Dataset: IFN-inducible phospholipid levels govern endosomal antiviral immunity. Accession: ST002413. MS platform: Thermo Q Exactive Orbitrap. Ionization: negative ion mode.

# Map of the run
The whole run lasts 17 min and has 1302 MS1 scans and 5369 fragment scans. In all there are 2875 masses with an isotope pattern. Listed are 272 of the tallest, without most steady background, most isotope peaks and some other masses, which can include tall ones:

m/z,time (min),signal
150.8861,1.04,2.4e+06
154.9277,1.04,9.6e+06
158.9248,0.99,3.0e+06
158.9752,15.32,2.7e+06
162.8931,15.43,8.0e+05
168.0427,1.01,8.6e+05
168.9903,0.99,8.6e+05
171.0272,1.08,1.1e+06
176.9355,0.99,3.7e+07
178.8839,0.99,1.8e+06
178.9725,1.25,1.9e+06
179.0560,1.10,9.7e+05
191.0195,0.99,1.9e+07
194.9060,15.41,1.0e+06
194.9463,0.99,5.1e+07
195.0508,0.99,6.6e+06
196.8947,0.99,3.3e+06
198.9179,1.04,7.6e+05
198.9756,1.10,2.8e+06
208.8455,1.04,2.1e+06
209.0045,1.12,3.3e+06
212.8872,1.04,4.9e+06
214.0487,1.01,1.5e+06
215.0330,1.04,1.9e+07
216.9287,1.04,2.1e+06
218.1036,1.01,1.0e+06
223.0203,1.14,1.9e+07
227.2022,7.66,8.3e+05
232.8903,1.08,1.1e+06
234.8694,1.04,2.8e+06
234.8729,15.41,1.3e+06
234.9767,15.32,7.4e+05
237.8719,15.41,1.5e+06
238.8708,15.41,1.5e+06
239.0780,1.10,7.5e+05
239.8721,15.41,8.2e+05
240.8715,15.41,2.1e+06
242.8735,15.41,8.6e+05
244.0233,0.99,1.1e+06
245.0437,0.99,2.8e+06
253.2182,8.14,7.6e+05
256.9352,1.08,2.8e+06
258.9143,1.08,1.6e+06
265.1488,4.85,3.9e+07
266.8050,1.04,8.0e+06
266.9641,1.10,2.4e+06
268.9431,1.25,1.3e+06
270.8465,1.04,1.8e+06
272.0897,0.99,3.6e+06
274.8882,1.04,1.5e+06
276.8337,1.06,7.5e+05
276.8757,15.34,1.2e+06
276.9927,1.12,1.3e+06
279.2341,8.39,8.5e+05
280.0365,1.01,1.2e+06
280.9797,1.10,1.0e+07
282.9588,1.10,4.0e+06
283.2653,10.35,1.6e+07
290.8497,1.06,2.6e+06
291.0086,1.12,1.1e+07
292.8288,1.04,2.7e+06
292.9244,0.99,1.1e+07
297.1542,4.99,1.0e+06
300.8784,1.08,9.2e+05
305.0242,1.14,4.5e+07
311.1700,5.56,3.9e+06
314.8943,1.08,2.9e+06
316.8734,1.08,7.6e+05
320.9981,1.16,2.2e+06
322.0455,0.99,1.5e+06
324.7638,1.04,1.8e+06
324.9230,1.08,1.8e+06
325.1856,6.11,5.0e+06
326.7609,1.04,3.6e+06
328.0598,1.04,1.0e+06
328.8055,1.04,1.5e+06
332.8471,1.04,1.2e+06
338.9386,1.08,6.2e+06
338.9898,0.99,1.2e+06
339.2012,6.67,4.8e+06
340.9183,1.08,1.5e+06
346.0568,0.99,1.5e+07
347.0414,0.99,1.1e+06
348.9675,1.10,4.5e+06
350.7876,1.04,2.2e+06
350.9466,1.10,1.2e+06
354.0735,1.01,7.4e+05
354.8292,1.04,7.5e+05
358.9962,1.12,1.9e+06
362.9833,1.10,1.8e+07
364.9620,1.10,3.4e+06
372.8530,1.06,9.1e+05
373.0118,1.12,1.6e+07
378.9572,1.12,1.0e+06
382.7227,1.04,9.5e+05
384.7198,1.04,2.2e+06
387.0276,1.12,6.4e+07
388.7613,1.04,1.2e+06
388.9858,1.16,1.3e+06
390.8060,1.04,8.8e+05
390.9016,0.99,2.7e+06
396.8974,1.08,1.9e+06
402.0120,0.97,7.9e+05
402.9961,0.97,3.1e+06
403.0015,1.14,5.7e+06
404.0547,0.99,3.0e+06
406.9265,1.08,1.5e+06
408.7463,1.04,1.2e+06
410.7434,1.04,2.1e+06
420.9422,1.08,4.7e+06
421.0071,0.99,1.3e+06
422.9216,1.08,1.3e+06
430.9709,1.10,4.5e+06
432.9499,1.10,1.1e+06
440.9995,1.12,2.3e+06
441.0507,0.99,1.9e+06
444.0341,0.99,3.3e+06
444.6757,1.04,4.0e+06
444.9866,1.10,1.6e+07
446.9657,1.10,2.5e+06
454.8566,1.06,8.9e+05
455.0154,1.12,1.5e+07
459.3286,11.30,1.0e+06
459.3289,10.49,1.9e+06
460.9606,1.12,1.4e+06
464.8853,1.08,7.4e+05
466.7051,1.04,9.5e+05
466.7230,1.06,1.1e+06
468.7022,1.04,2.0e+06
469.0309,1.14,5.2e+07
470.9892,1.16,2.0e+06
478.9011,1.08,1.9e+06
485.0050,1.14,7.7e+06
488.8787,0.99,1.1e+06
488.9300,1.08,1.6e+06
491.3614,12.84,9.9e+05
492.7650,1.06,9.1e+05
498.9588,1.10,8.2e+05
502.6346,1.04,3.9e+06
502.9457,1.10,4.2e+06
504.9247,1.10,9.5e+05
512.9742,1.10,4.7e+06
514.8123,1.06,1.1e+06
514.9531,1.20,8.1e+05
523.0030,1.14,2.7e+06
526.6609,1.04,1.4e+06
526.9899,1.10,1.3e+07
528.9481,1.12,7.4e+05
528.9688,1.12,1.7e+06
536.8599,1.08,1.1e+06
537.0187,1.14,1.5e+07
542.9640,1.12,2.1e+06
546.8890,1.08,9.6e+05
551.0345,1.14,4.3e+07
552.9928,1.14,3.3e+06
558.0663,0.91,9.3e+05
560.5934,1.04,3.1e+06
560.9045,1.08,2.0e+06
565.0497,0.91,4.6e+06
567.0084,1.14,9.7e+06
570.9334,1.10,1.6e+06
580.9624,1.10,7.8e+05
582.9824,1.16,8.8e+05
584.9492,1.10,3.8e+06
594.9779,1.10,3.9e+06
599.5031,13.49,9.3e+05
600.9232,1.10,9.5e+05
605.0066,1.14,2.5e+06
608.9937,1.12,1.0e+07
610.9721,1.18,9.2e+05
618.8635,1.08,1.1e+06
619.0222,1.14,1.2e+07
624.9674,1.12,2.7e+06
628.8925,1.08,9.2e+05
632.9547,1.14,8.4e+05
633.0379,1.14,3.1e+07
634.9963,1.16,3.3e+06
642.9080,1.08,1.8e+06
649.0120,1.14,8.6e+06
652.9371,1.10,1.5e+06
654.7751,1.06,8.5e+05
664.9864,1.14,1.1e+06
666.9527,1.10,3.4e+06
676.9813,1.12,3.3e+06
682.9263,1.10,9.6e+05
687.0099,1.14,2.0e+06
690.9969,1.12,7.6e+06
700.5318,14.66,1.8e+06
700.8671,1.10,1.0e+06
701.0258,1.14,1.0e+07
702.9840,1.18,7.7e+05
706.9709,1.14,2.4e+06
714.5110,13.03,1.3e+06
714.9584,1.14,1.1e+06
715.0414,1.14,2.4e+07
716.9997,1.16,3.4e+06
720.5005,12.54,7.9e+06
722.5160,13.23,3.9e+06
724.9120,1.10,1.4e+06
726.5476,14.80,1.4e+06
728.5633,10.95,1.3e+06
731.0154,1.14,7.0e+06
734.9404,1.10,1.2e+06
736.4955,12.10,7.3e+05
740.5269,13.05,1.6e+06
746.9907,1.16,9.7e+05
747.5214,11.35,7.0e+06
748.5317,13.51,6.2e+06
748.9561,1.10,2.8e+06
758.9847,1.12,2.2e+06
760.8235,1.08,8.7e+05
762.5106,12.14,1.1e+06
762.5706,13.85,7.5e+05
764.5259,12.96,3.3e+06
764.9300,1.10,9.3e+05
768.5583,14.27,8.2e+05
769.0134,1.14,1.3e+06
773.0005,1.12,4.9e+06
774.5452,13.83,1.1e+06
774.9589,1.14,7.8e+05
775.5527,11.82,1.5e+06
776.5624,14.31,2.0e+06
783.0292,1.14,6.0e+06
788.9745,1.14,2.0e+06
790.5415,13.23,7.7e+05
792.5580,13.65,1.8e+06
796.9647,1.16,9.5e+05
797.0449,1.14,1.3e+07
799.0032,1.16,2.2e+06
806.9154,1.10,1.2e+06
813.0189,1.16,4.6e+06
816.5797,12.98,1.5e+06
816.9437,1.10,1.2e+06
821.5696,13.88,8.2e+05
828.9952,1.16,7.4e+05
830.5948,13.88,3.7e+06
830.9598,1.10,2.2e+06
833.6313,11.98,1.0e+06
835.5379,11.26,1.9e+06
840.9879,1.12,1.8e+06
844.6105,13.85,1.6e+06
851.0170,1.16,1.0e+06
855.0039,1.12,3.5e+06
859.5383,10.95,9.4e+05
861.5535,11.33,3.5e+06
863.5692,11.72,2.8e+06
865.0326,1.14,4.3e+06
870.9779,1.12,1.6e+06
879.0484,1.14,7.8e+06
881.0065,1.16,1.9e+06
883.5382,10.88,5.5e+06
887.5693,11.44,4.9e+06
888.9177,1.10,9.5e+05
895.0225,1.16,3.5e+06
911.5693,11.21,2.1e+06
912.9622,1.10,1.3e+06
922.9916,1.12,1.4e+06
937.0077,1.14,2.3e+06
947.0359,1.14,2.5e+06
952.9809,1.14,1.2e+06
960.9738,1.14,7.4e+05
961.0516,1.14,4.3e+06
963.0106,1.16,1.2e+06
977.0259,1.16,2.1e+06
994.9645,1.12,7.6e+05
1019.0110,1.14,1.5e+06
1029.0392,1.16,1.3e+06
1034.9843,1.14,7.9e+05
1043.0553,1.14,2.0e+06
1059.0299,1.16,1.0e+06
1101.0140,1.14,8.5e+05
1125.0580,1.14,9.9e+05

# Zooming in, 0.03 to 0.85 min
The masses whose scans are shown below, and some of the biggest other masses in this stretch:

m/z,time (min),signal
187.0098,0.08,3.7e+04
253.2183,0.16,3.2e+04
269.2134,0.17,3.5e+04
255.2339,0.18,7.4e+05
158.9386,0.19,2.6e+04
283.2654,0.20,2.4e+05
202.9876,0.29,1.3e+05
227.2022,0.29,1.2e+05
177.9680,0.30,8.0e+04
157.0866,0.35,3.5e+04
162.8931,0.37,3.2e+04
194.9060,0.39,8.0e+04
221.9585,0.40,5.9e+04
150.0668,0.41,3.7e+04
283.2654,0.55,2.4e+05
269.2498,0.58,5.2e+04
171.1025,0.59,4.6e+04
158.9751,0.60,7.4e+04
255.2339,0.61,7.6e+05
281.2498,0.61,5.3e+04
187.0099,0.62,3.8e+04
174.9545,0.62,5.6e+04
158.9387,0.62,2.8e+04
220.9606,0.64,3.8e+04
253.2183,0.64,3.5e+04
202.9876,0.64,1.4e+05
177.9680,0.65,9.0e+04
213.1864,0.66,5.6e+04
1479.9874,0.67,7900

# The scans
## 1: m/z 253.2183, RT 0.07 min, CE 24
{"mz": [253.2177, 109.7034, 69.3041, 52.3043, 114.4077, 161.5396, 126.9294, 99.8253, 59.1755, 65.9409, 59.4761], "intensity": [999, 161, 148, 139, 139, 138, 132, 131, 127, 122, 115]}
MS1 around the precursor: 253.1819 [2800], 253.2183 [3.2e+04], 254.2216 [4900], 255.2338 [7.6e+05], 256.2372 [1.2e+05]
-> Ion formula probably C16H29O2-. This scan alone may not settle the call. Some main peaks are unassigned, so the spectrum may be mixed.

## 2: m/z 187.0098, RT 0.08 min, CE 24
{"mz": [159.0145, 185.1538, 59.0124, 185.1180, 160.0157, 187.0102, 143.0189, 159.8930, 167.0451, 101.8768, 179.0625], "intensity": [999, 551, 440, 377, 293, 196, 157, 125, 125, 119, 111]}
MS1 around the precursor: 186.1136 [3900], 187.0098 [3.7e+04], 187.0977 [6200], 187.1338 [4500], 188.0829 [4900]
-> Precursor loses CO to 159.0145, CO2 to 143.0189. Formula: undetermined. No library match.

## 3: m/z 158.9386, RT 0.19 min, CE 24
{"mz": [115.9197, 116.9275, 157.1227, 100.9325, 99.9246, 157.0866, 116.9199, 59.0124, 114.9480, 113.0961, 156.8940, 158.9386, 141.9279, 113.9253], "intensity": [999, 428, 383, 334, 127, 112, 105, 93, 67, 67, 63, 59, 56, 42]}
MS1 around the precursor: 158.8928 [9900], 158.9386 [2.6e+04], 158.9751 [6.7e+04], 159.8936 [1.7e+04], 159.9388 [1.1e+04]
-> Likely inorganic or metal-containing ion. Estimated probability 0.80. The spectrum may be mixed.

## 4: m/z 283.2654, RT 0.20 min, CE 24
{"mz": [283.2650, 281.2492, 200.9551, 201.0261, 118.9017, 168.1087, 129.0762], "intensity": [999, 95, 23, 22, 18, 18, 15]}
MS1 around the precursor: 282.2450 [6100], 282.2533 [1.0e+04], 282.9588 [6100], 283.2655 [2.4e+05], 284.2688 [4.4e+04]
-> Composition C18H35O2-; not identified further.

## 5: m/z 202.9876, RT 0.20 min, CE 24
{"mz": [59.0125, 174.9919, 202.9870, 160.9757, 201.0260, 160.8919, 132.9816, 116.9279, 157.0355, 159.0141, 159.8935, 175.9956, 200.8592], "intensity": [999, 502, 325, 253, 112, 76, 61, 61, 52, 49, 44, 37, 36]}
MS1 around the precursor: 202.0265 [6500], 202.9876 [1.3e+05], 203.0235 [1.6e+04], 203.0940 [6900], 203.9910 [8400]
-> Precursor loses CO to 174.9919, C2H2O to 160.9757. Formula: undetermined. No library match.

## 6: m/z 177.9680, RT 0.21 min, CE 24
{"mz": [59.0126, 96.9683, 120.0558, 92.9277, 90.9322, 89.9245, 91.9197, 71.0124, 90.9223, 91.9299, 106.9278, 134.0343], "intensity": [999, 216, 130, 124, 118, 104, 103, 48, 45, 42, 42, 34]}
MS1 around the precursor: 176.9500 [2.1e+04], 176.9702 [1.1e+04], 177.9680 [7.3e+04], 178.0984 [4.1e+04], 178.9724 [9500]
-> Likely inorganic or metal-containing ion. Estimated probability 0.80.

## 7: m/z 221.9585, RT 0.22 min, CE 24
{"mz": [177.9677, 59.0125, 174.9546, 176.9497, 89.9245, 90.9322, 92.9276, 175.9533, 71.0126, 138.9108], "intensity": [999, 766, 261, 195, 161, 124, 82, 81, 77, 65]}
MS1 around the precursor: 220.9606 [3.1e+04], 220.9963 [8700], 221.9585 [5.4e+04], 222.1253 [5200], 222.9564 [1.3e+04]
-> Likely inorganic or metal-containing ion. Estimated probability 0.80.

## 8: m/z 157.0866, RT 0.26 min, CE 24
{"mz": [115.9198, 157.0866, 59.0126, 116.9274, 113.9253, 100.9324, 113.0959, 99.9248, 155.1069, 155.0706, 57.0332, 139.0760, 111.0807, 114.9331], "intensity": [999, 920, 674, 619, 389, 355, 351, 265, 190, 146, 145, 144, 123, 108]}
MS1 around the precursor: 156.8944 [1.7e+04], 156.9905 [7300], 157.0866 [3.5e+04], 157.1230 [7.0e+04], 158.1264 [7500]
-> Precursor loses CO2 to 113.0959. Formula: undetermined. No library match. The spectrum may be mixed.

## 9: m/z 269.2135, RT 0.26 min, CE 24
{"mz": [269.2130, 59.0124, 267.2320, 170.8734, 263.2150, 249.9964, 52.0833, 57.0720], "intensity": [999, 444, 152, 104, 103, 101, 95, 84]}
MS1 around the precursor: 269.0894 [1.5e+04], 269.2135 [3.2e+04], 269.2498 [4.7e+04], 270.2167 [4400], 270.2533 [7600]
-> Ion formula probably C16H29O3-. This scan alone may not settle the call. The spectrum may be mixed.

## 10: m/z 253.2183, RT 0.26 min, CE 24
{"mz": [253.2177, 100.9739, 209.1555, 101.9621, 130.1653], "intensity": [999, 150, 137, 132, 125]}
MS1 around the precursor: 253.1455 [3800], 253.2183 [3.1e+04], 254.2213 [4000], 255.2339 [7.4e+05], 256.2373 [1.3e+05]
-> C16H29O2-; most likely C16H30O2 as [M-H]-. No structure assigned.

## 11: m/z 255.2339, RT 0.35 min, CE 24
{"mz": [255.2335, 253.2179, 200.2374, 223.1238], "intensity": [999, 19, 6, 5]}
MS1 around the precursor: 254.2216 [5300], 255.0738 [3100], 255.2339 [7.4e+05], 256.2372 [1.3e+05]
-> C16H31O2-; most likely C16H32O2 as [M-H]-. No structure assigned.

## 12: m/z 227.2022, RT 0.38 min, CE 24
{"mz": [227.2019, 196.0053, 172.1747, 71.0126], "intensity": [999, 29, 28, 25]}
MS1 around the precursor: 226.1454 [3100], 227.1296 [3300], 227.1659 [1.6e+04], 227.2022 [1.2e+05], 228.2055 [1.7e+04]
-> Ion formula probably C14H27O2-. This scan alone may not settle the call.

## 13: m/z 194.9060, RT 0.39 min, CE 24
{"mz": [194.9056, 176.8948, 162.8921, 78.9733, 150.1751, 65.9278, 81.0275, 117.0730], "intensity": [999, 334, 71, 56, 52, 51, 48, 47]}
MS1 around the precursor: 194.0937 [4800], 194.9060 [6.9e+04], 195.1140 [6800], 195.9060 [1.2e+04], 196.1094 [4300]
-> Likely inorganic or metal-containing ion. Estimated probability 0.65.

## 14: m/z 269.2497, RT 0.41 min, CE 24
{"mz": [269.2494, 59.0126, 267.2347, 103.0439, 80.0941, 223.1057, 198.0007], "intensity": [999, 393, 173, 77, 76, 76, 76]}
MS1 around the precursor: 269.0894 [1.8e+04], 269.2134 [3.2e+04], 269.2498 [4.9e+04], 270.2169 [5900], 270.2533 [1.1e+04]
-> Ion formula probably C17H33O2-. The spectrum may be mixed.

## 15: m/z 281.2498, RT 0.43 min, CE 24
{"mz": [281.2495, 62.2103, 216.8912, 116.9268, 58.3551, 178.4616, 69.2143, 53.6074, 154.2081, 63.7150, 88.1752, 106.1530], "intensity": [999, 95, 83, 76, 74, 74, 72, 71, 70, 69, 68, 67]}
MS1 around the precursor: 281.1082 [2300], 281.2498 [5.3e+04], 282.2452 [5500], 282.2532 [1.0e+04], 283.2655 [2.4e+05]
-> Ion formula probably C18H33O2-. This scan alone may not settle the call.

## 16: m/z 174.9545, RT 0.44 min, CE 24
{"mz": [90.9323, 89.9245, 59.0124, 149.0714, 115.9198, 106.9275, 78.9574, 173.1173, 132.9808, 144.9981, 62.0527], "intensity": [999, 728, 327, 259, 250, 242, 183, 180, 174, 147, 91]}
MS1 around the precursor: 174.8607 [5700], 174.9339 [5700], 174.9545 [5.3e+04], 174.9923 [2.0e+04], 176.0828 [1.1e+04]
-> Likely inorganic or metal-containing ion. This scan alone may not settle the call. Estimated probability 0.78.

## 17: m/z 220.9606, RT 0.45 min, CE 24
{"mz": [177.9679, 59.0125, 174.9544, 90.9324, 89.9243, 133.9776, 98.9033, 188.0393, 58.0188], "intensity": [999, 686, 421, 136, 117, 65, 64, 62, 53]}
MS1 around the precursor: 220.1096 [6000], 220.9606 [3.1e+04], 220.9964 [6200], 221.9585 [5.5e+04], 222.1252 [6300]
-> Likely inorganic or metal-containing ion. Estimated probability 0.80.

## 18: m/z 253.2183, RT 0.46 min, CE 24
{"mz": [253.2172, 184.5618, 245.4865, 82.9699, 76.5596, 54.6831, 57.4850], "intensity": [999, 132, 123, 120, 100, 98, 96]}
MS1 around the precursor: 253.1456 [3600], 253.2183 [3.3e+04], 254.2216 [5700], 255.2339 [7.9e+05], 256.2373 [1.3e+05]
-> Ion formula probably C16H29O2-. This scan alone may not settle the call.

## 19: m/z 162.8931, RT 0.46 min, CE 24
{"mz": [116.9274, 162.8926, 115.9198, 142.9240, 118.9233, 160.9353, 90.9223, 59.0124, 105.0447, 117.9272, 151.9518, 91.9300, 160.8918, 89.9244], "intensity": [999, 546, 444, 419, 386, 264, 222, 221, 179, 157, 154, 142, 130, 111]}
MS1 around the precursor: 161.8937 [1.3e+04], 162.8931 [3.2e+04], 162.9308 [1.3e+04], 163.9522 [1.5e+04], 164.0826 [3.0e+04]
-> Likely inorganic or metal-containing ion. Estimated probability 0.80. The spectrum may be mixed.

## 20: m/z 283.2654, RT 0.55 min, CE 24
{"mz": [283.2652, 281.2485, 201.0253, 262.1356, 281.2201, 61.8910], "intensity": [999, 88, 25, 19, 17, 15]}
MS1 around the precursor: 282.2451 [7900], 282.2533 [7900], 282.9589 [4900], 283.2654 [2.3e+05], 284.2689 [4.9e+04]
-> C18H35O2-; most likely C18H36O2 as [M-H]-. No structure assigned.

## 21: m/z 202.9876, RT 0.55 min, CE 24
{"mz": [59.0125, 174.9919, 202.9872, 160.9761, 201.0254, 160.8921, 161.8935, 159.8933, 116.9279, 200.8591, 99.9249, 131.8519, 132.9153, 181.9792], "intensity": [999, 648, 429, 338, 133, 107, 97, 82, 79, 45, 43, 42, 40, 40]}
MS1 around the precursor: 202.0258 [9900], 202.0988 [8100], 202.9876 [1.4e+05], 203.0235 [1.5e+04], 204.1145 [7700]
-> Precursor loses CO to 174.9919, C2H2O to 160.9761. Formula: undetermined. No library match.

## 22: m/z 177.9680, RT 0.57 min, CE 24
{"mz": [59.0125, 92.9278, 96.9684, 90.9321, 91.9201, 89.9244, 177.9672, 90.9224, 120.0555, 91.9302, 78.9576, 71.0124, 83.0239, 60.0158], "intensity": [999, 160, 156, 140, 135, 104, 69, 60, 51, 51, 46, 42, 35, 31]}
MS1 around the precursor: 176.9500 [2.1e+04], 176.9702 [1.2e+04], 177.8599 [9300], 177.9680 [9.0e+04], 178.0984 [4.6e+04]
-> Likely inorganic or metal-containing ion. Estimated probability 0.80.

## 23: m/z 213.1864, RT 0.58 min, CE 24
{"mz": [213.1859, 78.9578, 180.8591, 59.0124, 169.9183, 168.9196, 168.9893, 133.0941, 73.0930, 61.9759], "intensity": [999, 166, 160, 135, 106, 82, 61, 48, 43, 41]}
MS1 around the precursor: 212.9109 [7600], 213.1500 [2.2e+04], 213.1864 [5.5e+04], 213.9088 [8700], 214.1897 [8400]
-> Ion formula probably C13H25O2-. This scan alone may not settle the call. The spectrum may be mixed.

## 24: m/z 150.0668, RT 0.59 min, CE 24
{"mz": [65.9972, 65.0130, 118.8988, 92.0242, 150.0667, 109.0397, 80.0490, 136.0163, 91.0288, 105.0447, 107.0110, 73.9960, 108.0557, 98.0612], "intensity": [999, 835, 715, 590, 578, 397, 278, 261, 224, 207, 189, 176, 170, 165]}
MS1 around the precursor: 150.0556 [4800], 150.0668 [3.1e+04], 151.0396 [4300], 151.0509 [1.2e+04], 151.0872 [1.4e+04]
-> Precursor loses C2H2O to 108.0557, CH3NO to 105.0447. Formula: undetermined. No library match.

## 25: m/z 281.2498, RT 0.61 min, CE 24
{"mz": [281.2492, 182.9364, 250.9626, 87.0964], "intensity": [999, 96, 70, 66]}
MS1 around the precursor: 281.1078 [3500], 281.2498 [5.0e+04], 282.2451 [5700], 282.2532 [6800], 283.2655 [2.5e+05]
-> Ion formula probably C18H33O2-.

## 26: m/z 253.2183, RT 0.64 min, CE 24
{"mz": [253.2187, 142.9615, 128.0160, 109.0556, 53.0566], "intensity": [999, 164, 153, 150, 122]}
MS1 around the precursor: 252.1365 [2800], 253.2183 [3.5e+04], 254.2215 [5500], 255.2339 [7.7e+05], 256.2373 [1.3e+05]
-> Ion formula probably C16H29O2-.

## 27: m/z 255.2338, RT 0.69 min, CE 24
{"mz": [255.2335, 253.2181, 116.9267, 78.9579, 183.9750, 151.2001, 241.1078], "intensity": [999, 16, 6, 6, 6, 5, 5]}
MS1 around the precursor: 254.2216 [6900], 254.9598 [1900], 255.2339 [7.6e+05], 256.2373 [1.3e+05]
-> Ion formula probably C16H31O2-.

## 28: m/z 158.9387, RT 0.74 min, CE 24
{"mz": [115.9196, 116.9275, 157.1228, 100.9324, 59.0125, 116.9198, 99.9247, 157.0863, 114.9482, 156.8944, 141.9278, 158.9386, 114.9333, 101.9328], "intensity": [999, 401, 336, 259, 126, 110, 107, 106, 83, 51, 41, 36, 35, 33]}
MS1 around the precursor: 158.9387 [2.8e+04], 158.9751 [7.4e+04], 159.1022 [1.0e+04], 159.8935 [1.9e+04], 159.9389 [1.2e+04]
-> Likely inorganic or metal-containing ion. Estimated probability 0.80. The spectrum may be mixed.

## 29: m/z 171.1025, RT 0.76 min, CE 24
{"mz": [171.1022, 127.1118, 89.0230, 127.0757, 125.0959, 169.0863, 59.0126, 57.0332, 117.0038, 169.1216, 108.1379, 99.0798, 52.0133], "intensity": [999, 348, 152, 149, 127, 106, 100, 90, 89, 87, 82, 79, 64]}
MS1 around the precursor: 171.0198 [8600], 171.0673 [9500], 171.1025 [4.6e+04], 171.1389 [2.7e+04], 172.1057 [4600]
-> Ion formula probably C9H15O3-. The spectrum may be mixed.

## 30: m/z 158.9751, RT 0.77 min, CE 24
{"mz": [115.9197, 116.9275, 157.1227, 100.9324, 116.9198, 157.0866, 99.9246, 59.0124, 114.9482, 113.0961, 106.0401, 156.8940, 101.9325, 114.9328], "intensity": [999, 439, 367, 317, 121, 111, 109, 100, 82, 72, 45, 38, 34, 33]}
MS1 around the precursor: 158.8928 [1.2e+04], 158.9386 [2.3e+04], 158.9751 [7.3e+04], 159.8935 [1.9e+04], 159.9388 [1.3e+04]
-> Likely inorganic or metal-containing ion. Estimated probability 0.80.

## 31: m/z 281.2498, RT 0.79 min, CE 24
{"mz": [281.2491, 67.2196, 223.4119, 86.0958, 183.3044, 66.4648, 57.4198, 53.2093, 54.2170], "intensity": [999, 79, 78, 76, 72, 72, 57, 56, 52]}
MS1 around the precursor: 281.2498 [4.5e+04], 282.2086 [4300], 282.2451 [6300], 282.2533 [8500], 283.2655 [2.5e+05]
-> Ion formula probably C18H33O2-. This scan alone may not settle the call.

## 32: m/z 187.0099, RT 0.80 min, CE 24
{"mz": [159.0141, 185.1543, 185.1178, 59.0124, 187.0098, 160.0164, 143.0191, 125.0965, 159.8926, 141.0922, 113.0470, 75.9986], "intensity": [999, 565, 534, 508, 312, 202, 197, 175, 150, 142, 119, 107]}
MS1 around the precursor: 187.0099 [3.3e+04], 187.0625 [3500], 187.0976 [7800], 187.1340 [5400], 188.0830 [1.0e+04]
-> Precursor loses CO to 159.0141, CO2 to 143.0191. Formula: undetermined. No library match.

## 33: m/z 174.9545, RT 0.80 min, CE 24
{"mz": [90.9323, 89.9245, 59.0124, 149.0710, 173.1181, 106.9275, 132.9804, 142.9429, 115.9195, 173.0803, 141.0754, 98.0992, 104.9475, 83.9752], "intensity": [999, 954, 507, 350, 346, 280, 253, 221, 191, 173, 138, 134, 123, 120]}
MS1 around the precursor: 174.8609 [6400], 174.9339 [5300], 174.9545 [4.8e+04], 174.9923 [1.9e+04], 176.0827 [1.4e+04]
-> Likely inorganic or metal-containing ion. This scan alone may not settle the call. Estimated probability 0.78.

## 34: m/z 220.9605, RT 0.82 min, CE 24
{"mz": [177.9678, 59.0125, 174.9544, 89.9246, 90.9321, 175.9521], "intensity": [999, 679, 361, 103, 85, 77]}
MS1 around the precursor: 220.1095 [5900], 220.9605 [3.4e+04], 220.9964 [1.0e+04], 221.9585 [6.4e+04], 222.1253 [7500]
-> Likely inorganic or metal-containing ion. Estimated probability 0.80.

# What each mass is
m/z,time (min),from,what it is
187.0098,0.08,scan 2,not assigned
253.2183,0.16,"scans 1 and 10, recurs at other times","probably C16H30O2 [M-H]- (perhaps background, or a peak's tail)"
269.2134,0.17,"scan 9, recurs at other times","tentatively C16H29O3- (the spectrum may be mixed) (perhaps background, or a peak's tail)"
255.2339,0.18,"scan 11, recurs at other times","probably C16H32O2 [M-H]- (perhaps background, or a peak's tail)"
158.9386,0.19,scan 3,probably an inorganic or metal-containing ion
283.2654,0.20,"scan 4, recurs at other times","probably C18H35O2- (perhaps background, or a peak's tail)"
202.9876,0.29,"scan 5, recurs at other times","not assigned (perhaps background, or a peak's tail)"
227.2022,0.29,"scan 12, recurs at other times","tentatively C14H27O2- (perhaps background, or a peak's tail)"
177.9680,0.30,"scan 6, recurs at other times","probably an inorganic or metal-containing ion (perhaps background, or a peak's tail)"
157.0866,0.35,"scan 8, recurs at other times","not assigned (perhaps background, or a peak's tail)"
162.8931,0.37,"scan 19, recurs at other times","probably an inorganic or metal-containing ion (perhaps background, or a peak's tail)"
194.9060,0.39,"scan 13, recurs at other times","probably an inorganic or metal-containing ion (perhaps background, or a peak's tail)"
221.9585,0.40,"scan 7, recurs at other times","probably an inorganic or metal-containing ion (perhaps background, or a peak's tail)"
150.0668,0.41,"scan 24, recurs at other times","not assigned (perhaps background, or a peak's tail)"
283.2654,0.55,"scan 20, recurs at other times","probably C18H36O2 [M-H]- (perhaps background, or a peak's tail)"
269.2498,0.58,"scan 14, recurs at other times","tentatively C17H33O2- (the spectrum may be mixed) (perhaps background, or a peak's tail)"
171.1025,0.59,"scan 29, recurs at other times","tentatively C9H15O3- (the spectrum may be mixed) (perhaps background, or a peak's tail)"
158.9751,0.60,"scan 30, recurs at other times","probably an inorganic or metal-containing ion (perhaps background, or a peak's tail)"
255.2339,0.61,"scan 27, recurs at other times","tentatively C16H31O2- (perhaps background, or a peak's tail)"
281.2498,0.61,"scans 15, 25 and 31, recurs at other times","tentatively C18H33O2- (perhaps background, or a peak's tail)"
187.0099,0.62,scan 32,not assigned
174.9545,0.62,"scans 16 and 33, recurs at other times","probably an inorganic or metal-containing ion (perhaps background, or a peak's tail)"
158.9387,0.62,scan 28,probably an inorganic or metal-containing ion
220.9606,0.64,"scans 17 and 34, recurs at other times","probably an inorganic or metal-containing ion (perhaps background, or a peak's tail)"
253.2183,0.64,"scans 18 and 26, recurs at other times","tentatively C16H29O2- (perhaps background, or a peak's tail)"
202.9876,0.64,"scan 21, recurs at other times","not assigned (perhaps background, or a peak's tail)"
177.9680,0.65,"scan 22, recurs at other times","probably an inorganic or metal-containing ion (perhaps background, or a peak's tail)"
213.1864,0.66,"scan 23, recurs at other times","tentatively C13H25O2- (the spectrum may be mixed) (perhaps background, or a peak's tail)"
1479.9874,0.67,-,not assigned